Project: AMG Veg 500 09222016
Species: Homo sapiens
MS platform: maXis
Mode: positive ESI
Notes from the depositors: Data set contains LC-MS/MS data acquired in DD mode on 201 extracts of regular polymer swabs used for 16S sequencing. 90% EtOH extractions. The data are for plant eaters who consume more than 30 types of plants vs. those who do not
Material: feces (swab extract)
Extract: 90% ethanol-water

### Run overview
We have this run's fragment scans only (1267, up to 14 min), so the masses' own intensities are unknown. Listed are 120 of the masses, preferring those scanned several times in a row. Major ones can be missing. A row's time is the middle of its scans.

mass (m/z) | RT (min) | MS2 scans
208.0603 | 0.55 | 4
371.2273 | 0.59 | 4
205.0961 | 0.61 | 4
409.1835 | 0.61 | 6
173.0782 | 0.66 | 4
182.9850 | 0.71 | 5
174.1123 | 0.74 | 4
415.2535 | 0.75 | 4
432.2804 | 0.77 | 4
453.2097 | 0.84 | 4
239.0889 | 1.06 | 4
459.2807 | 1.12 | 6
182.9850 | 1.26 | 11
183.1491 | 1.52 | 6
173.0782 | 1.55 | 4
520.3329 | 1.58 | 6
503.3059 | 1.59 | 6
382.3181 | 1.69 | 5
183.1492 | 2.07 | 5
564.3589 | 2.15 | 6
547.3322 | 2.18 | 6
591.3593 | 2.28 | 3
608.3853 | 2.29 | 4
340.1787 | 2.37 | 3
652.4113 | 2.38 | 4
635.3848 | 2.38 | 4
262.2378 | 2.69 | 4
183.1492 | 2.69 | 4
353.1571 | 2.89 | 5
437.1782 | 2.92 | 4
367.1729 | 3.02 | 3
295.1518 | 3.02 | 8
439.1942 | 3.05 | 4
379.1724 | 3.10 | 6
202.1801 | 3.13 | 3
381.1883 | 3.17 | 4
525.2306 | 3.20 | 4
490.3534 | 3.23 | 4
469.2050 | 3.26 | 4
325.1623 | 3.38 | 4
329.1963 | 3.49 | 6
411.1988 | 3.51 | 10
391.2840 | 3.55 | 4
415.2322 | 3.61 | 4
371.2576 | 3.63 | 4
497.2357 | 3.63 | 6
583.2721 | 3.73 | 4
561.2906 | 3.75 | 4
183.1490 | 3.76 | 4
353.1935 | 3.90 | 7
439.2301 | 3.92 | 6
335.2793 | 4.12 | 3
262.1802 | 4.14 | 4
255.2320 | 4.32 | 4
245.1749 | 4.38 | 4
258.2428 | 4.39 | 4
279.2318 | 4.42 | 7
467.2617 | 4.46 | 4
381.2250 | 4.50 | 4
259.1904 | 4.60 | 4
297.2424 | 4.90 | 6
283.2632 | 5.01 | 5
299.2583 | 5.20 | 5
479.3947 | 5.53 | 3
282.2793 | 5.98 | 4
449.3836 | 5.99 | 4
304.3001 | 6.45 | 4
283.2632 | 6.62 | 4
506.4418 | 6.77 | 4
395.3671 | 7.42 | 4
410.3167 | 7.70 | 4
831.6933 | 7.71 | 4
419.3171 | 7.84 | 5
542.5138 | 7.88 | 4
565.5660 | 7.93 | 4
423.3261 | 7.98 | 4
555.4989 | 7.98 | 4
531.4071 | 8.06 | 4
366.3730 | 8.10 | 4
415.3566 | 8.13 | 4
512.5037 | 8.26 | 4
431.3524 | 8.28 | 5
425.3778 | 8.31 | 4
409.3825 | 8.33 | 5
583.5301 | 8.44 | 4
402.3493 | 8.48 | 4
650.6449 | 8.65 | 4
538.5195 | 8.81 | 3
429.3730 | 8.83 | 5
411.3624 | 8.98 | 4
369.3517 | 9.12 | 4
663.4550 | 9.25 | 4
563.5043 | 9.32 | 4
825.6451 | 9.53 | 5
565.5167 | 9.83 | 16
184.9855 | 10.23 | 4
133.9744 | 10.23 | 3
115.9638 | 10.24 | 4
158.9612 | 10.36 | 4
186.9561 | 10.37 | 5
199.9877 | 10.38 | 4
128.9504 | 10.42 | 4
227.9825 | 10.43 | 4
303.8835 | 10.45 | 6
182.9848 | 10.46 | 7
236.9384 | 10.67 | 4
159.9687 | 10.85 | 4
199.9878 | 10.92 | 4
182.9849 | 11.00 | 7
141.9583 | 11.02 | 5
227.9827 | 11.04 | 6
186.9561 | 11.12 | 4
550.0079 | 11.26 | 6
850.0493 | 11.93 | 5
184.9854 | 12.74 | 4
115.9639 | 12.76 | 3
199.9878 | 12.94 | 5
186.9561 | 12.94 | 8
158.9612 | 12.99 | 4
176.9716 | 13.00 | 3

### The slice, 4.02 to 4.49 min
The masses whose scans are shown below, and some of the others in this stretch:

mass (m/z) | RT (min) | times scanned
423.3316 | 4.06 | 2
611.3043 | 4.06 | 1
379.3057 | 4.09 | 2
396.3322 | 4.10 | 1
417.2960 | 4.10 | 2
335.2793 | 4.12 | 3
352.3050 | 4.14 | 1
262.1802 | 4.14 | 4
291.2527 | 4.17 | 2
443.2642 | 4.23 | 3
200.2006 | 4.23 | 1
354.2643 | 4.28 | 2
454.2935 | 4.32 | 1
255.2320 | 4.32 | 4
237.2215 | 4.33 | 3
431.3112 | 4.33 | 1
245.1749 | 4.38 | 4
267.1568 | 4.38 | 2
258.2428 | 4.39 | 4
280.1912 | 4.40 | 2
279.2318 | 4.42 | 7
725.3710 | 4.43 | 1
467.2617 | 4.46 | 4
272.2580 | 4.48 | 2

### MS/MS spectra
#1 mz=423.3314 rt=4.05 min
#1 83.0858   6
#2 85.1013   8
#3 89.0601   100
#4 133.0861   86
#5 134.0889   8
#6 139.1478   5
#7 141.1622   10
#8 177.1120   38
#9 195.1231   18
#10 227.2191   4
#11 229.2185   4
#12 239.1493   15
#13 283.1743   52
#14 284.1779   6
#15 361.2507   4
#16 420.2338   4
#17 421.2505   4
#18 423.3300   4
Tentatively CCCCCCCCCCOCCOCCOCCOCCOCCOCCO or a related isomer (C22H46O7, [M+H]+). (p = 0.61). Likely class: Organooxygen compounds.
Fragment ions:
m/z 423.3300 C22H47O7+ precursor
m/z 283.1743 C12H27O7+
m/z 239.1493 C10H23O6+
m/z 195.1231 C8H19O5+
m/z 177.1120 C8H17O4+
m/z 139.1478 C10H19+
m/z 133.0861 C6H13O3+
m/z 89.0601 C4H9O2+
m/z 85.1013 C6H13+
m/z 83.0858 C6H11+

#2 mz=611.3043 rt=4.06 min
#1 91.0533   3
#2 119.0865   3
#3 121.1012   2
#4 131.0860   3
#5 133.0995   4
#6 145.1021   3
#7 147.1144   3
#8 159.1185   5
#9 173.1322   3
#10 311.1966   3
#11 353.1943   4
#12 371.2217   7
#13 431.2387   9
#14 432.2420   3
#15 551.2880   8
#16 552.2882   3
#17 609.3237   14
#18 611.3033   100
Neutral losses: C6H12O6 to 431.2387. By mass alone: 173.1322 C13H17+, 131.0860 C10H11+, 121.1012 C9H13+. No confident formula. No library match.

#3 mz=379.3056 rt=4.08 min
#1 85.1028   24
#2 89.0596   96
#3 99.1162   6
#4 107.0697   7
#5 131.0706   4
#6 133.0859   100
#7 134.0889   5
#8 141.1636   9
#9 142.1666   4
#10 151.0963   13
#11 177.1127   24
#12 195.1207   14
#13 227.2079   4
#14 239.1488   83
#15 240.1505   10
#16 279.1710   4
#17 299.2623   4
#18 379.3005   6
C20H43O6+; most likely C20H42O6 as [M+H]+. No structure assigned. (p = 0.97). Likely class: Organooxygen compounds.
Chance of each structure for C20H42O6 [M+H]+:
2-[2-[2-[2-(2-decoxyethoxy)ethoxy]ethoxy]ethoxy]ethanol, CCCCCCCCCCOCCOCCOCCOCCOCCO: 43%
CCCCCCCCC(C)OCCOCCOCCOCCOCCO: 17%
CCCCCCC(C)CCOCCOCCOCCOCCOCCO: 4%
none of these: 36%
Fragment ions:
m/z 379.3005 C20H43O6+ precursor
m/z 239.1488 C10H23O6+
m/z 177.1127 C8H17O4+
m/z 151.0963 C6H15O4+
m/z 141.1636 C10H21+
m/z 133.0859 C6H13O3+
m/z 107.0697 C4H11O3+
m/z 99.1162 C7H15+
m/z 89.0596 C4H9O2+

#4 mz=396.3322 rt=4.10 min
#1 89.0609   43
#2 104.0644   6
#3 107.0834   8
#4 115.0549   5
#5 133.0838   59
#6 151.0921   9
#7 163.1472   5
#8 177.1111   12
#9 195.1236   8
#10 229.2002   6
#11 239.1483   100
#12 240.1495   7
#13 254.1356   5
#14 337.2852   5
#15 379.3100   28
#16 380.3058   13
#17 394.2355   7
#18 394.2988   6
Elutes with scan 3, and the two masses fit one molecule, C20H42O6, as [M+H]+ there and [M+NH4]+ here. So this ion is probably C20H46NO6+.

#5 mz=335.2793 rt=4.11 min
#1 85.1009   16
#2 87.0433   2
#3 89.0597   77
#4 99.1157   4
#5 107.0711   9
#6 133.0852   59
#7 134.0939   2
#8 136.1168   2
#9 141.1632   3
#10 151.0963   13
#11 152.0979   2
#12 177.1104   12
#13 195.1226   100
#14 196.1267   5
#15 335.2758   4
Tentatively 2-[2-[2-(2-decoxyethoxy)ethoxy]ethoxy]ethanol, CCCCCCCCCCOCCOCCOCCOCCO or a related isomer (C18H38O5, [M+H]+). (p = 0.56). Likely class: Organooxygen compounds.
Fragment ions:
m/z 335.2758 C18H39O5+ precursor
m/z 195.1226 C8H19O5+
m/z 151.0963 C6H15O4+
m/z 107.0711 C4H11O3+
m/z 85.1009 C6H13+

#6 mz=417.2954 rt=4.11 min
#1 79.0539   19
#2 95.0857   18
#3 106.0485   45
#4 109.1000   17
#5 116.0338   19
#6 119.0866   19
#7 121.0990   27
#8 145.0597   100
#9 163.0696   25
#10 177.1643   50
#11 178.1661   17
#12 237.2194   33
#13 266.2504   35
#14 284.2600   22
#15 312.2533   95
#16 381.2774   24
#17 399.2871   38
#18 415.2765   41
Best ion formula, uncertain: C21H41N2O6+. A better scan would help confirm this.

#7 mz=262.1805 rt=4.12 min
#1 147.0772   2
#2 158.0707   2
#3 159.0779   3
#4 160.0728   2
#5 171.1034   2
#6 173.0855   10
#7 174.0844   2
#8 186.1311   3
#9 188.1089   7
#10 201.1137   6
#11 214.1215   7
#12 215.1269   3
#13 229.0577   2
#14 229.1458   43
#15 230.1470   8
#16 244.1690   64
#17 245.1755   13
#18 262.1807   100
C16H24NO2+; most likely C16H23NO2 as [M+H]+. No structure assigned. A better scan would help confirm this. (p = 0.76).
Fragment ions:
m/z 262.1807 C16H24NO2+ precursor
m/z 244.1690 C16H22NO+ (loss of H2O)
m/z 229.1458 C15H19NO+•
m/z 214.1215 C14H16NO+

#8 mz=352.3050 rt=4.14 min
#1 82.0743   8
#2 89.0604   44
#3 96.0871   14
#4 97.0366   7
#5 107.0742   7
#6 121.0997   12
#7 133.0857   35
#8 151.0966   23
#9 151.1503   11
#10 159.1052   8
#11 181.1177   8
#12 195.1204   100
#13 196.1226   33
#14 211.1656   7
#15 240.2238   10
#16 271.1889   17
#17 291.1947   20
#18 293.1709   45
Comes out with scan 5, and the two masses fit one molecule, C18H38O5, as [M+H]+ there and [M+NH4]+ here. That would make the ion C18H42NO5+.

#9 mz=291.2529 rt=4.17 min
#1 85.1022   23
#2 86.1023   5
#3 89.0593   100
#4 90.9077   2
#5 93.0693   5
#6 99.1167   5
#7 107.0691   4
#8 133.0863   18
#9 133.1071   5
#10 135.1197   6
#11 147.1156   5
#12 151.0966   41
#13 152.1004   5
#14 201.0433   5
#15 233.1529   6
C16H35O4+; most likely C16H34O4 as [M+H]+. No structure assigned. (p = 0.91). Likely class: Organooxygen compounds. A better scan would help confirm this.
Chance of each structure for C16H34O4 [M+H]+:
2-[2-(2-decoxyethoxy)ethoxy]ethanol, CCCCCCCCCCOCCOCCOCCO: 35%
2-[2-[2-(3-methylnonoxy)ethoxy]ethoxy]ethanol, CCCCCCC(C)CCOCCOCCOCCO: 4%
2-[2-[2-(6-methylnonoxy)ethoxy]ethoxy]ethanol, CCCC(C)CCCCCOCCOCCOCCO: 4%
none of these: 57%
Fragment ions:
m/z 151.0966 C6H15O4+
m/z 99.1167 C7H15+
m/z 93.0693 C7H9+

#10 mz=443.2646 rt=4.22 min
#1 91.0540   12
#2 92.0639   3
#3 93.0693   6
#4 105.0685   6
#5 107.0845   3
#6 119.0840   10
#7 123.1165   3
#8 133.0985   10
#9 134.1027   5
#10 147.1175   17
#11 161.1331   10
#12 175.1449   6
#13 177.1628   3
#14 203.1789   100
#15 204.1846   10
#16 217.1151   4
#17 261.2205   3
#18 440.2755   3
Best ion formula, uncertain: C23H39O8+. A better scan would help confirm this. (p = 0.81).
Fragment ions:
m/z 203.1789 C15H23+
m/z 161.1331 C12H17+
m/z 147.1175 C11H15+
m/z 93.0693 C7H9+
m/z 91.0540 C7H7+

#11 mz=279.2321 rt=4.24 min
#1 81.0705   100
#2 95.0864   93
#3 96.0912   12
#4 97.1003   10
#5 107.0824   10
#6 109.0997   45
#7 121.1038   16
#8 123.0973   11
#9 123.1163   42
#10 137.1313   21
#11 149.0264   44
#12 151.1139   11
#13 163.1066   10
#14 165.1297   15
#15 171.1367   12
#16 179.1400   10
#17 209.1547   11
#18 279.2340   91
By mass alone: 123.1163 C9H15+, 97.1003 C7H13+, 81.0705 C6H9+. No confident formula. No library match.

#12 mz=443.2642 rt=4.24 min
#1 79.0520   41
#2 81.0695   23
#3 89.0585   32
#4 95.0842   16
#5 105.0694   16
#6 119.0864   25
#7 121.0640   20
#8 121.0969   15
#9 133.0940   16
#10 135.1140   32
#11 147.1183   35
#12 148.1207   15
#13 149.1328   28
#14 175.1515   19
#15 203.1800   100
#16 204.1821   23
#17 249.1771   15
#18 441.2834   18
Best ion formula, uncertain: C23H39O8+. Much of the strong signal is not assigned to this ion.

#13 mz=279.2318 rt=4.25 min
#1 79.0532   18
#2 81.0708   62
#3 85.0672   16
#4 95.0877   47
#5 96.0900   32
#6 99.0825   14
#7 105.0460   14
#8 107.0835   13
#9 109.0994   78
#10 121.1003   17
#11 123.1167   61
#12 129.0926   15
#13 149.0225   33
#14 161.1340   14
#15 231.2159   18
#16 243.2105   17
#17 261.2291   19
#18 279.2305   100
Ion formula C18H31O2+; adduct and structure open. Much of the strong signal is not assigned to this ion.

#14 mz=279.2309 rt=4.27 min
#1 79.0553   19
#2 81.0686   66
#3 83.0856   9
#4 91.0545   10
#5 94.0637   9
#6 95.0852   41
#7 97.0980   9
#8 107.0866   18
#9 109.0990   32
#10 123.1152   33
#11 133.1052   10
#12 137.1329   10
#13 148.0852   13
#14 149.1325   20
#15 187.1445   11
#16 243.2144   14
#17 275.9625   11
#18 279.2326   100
Ion formula C18H31O2+; adduct and structure open. A better scan would help confirm this.

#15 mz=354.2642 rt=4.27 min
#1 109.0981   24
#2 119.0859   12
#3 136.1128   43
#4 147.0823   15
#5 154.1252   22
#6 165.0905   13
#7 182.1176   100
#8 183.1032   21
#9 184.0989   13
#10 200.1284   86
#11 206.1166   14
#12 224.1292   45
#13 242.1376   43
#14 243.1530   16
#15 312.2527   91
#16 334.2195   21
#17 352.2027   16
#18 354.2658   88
Neutral losses: C2H2O to 312.2527. Ranked ion formulas (unconfirmed): C20H36NO4+, score 0.72. Assuming C20H36NO4+: fragments: 312.2527 C18H34NO3+, 242.1376 C12H20NO4+, 200.1284 C10H18NO3+, 182.1176 C10H16NO2+, 165.0905 C10H13O2+, 119.0859 C9H11+. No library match.

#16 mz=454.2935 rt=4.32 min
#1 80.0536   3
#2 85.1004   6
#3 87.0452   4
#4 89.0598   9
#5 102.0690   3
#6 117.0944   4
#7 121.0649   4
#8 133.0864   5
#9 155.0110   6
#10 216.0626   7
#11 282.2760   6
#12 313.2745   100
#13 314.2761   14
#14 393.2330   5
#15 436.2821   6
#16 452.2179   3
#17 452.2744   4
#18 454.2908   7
lysophosphatidylethanolamine; LPE 16:0; C21H44NO7P; [M+H]+.
Fragment ions:
m/z 454.2908 C21H45NO7P+ precursor
m/z 436.2821 C21H43NO6P+ (loss of H2O)
m/z 313.2745 C19H37O3+
m/z 216.0626 C5H15NO6P+
m/z 155.0110 C3H8O5P+
m/z 133.0864 C6H13O3+
m/z 121.0649 C8H9O+
m/z 89.0598 C4H9O2+
m/z 85.1004 C6H13+

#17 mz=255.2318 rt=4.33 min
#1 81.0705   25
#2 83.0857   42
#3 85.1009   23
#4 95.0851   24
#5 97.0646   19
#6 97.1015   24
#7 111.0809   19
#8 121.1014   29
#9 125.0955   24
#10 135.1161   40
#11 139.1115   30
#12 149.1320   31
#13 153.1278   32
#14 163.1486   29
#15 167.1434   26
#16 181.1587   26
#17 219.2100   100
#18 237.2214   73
Ion formula C16H31O2+; adduct and structure open. (p = 1.00).
Fragment ions:
m/z 237.2214 C16H29O+ (loss of H2O)
m/z 219.2100 C16H27+ (loss of 2 H2O)
m/z 181.1587 C12H21O+ (loss of C4H10O)
m/z 167.1434 C11H19O+ (loss of C5H12O)
m/z 153.1278 C10H17O+
m/z 139.1115 C9H15O+
m/z 135.1161 C10H15+
m/z 125.0955 C8H13O+
m/z 121.1014 C9H13+
m/z 111.0809 C7H11O+
m/z 97.1015 C7H13+
m/z 97.0646 C6H9O+
m/z 95.0851 C7H11+
m/z 85.1009 C6H13+
m/z 83.0857 C6H11+
m/z 81.0705 C6H9+

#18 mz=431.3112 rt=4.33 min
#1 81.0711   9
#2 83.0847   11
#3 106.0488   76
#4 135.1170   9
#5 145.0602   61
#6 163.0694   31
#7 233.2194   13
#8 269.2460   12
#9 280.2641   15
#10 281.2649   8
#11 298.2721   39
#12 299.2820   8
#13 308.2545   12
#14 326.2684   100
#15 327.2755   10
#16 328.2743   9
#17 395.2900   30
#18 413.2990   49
C22H43N2O6+; most likely C22H42N2O6 as [M+H]+. No structure assigned. (p = 0.97). Likely class: Carboxylic acids and derivatives.
Chance of each structure for C22H42N2O6 [M+H]+:
N-3-hydroxy-13-methyl-hexadecanoyl glycyl-serine, CC(C)CCCCCCCCCCCC(O)CC(=O)NCC(=O)NC(CO)C(=O)O: 46%
CCCCCCCCCCCCCCC(O)CC(=O)NCC(=O)NC(CO)C(=O)O (in silico): 4%
none of these: 50%
Fragment ions:
m/z 413.2990 C22H41N2O5+ (loss of H2O)
m/z 395.2900 C22H39N2O4+ (loss of 2 H2O)
m/z 326.2684 C19H36NO3+
m/z 280.2641 C18H34NO+
m/z 269.2460 C17H33O2+
m/z 145.0602 C5H9N2O3+
m/z 135.1170 C10H15+
m/z 106.0488 C3H8NO3+
m/z 83.0847 C6H11+

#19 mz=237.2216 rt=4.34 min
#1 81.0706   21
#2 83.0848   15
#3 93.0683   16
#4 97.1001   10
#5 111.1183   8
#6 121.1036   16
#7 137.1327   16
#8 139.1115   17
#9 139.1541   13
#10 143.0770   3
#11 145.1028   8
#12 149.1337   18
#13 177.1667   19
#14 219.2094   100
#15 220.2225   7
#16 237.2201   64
Ion formula C16H29O+; adduct and structure open. A better scan would help confirm this. (p = 0.98).
Chance of each structure for C16H28O [M+H]+:
Ambroxide, CC1(C)CCCC2(C)C1CCC1(C)OCCC12: 19%
none of these: 81%
Fragment ions:
m/z 237.2201 C16H29O+ precursor
m/z 219.2094 C16H27+ (loss of H2O)
m/z 139.1115 C9H15O+ (loss of C7H14)
m/z 137.1327 C10H17+
m/z 97.1001 C7H13+
m/z 83.0848 C6H11+
m/z 81.0706 C6H9+

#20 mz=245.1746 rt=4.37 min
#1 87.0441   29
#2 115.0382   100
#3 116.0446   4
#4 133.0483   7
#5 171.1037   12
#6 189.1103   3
C13H25O4+; most likely C13H24O4 as [M+H]+. No structure assigned. (p = 0.79). Likely class: Fatty Acyls.
Fragment ions:
m/z 115.0382 C5H7O3+
m/z 87.0441 C4H7O2+

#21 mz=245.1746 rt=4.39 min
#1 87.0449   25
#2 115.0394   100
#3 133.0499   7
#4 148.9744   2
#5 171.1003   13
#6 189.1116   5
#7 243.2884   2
C13H25O4+; most likely C13H24O4 as [M+H]+. No structure assigned. (p = 0.75). Likely class: Fatty Acyls. A better scan would help confirm this.
Fragment ions:
m/z 189.1116 C9H17O4+ (loss of C4H8)
m/z 133.0499 C5H9O4+
m/z 115.0394 C5H7O3+
m/z 87.0449 C4H7O2+

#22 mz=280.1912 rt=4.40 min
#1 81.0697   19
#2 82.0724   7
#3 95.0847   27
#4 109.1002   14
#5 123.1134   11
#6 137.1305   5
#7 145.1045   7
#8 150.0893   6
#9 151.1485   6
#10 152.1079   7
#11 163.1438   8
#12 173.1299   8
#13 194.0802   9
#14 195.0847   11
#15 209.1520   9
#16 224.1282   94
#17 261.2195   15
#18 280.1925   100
Neutral losses: C4H8 to 224.1282. Ranked ion formulas (unconfirmed): C16H26NO3+, score 0.51. If right, neutral C16H25NO3, [M+H]+. Assuming C16H26NO3+: fragments: 224.1282 C12H18NO3+, 194.0802 C10H12NO3+, 151.1485 C11H19+, 109.1002 C8H13+, 95.0847 C7H11+, 81.0697 C6H9+. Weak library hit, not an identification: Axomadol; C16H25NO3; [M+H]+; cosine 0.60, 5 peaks.

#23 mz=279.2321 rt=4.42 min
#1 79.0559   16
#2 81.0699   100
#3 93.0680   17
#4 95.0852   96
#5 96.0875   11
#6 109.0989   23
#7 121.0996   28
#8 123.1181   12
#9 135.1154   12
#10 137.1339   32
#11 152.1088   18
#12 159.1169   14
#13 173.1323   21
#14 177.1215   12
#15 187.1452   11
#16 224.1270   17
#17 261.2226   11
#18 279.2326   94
Ion formula C18H31O2+; adduct and structure open. A better scan would help confirm this.

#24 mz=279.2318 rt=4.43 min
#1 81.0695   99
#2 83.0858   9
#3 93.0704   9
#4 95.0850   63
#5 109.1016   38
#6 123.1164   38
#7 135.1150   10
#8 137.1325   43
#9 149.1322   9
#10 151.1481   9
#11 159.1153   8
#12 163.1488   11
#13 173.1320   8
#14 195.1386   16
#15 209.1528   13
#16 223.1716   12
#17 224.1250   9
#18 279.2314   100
Probably FA 18:3, C18H30O2, as [M+H]+. (p = 0.81).
Fragment ions:
m/z 279.2314 C18H31O2+ precursor
m/z 209.1528 C13H21O2+ (loss of C5H10)
m/z 195.1386 C12H19O2+ (loss of C6H12)
m/z 163.1488 C12H19+
m/z 151.1481 C11H19+
m/z 149.1322 C11H17+
m/z 137.1325 C10H17+
m/z 123.1164 C9H15+
m/z 109.1016 C8H13+
m/z 95.0850 C7H11+
m/z 93.0704 C7H9+
m/z 83.0858 C6H11+
m/z 81.0695 C6H9+

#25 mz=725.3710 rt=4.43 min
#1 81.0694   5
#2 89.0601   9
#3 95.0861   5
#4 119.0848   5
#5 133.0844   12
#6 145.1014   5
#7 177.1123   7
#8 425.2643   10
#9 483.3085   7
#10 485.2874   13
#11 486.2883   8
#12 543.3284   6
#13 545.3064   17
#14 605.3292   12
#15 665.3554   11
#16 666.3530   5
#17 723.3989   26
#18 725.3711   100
Best ion formula, uncertain: C35H58NaO14+. (p = 0.56).
Fragment ions:
m/z 725.3711 C35H58NaO14+ precursor
m/z 665.3554 C35H53O12+
m/z 545.3064 C29H46NaO8+
m/z 485.2874 C27H42NaO6+
m/z 483.3085 C28H44NaO5+
m/z 425.2643 C25H38NaO4+
m/z 177.1123 C8H17O4+
m/z 145.1014 C11H13+
m/z 119.0848 C9H11+
m/z 95.0861 C7H11+
m/z 89.0601 C4H9O2+
m/z 81.0694 C6H9+

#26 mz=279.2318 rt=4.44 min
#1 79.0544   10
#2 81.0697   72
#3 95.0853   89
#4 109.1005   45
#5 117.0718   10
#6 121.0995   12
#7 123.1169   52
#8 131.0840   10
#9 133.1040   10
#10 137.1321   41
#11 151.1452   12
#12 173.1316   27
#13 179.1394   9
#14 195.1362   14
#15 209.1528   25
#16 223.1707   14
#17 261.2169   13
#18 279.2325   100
Ion formula C18H31O2+; adduct and structure open. (p = 1.00). Likely class: Fatty Acyls.
Fragment ions:
m/z 279.2325 C18H31O2+ precursor
m/z 209.1528 C13H21O2+ (loss of C5H10)
m/z 137.1321 C10H17+
m/z 123.1169 C9H15+
m/z 109.1005 C8H13+
m/z 95.0853 C7H11+
m/z 81.0697 C6H9+
m/z 79.0544 C6H7+

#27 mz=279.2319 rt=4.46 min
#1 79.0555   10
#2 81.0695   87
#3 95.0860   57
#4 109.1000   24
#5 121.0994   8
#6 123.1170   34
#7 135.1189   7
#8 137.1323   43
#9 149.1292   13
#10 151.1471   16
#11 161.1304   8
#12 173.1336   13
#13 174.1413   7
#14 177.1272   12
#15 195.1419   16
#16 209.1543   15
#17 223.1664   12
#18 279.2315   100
C18H31O2+; most likely C18H30O2 as [M+H]+. No structure assigned. A better scan would help confirm this. (p = 0.72).
Fragment ions:
m/z 279.2315 C18H31O2+ precursor
m/z 209.1543 C13H21O2+ (loss of C5H10)
m/z 177.1272 C12H17O+
m/z 151.1471 C11H19+
m/z 137.1323 C10H17+
m/z 123.1170 C9H15+
m/z 95.0860 C7H11+
m/z 81.0695 C6H9+

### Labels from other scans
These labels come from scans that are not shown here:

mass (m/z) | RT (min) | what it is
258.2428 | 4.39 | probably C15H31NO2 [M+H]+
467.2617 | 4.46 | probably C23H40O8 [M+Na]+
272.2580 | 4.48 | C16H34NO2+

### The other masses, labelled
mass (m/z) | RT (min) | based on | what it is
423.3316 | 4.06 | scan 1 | tentatively CCCCCCCCCCOCCOCCOCCOCCOCCOCCO or an isomer, C22H46O7 [M+H]+, usually a lab contaminant
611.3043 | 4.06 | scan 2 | not assigned
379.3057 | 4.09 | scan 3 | probably C20H42O6 [M+H]+
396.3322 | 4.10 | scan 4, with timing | probably [M+NH4]+ of the molecule that gives 379.3057 (C20H42O6)
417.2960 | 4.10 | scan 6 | tentatively C21H41N2O6+
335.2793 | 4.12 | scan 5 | tentatively 2-[2-[2-(2-decoxyethoxy)ethoxy]ethoxy]ethanol or an isomer, C18H38O5 [M+H]+, usually a lab contaminant
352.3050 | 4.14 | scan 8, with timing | probably [M+NH4]+ of the molecule that gives 335.2793 (C18H38O5), usually a lab contaminant
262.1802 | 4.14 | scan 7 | probably C16H23NO2 [M+H]+
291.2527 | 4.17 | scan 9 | probably C16H34O4 [M+H]+
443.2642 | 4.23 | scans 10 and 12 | tentatively C23H39O8+
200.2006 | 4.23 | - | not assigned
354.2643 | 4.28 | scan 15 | not assigned
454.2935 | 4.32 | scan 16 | LPE 16:0, C21H44NO7P [M+H]+
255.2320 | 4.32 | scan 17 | C16H31O2+
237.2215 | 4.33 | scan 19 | probably C16H29O+
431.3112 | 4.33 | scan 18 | probably C22H42N2O6 [M+H]+
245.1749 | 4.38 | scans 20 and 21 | probably C13H24O4 [M+H]+
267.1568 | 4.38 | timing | probably [M+Na]+ of the molecule that gives 245.1749 (C13H24O4)
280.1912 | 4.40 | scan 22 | not assigned
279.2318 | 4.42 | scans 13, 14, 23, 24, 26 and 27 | likely FA 18:3, C18H30O2 [M+H]+
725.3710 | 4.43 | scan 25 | tentatively C35H58NaO14+

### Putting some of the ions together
- At 4.09 min, 2 masses probably come from one molecule, C20H42O6: 379.3057 [M+H]+ and 396.3322 [M+NH4]+.
- At 4.12 min, 2 masses probably come from one molecule, tentatively 2-[2-[2-(2-decoxyethoxy)ethoxy]ethoxy]ethanol or an isomer (C18H38O5), usually a lab contaminant: 335.2793 [M+H]+ and 352.3050 [M+NH4]+.
- At 4.38 min, 2 masses probably come from one molecule, C13H24O4: 245.1749 [M+H]+ and 267.1568 [M+Na]+.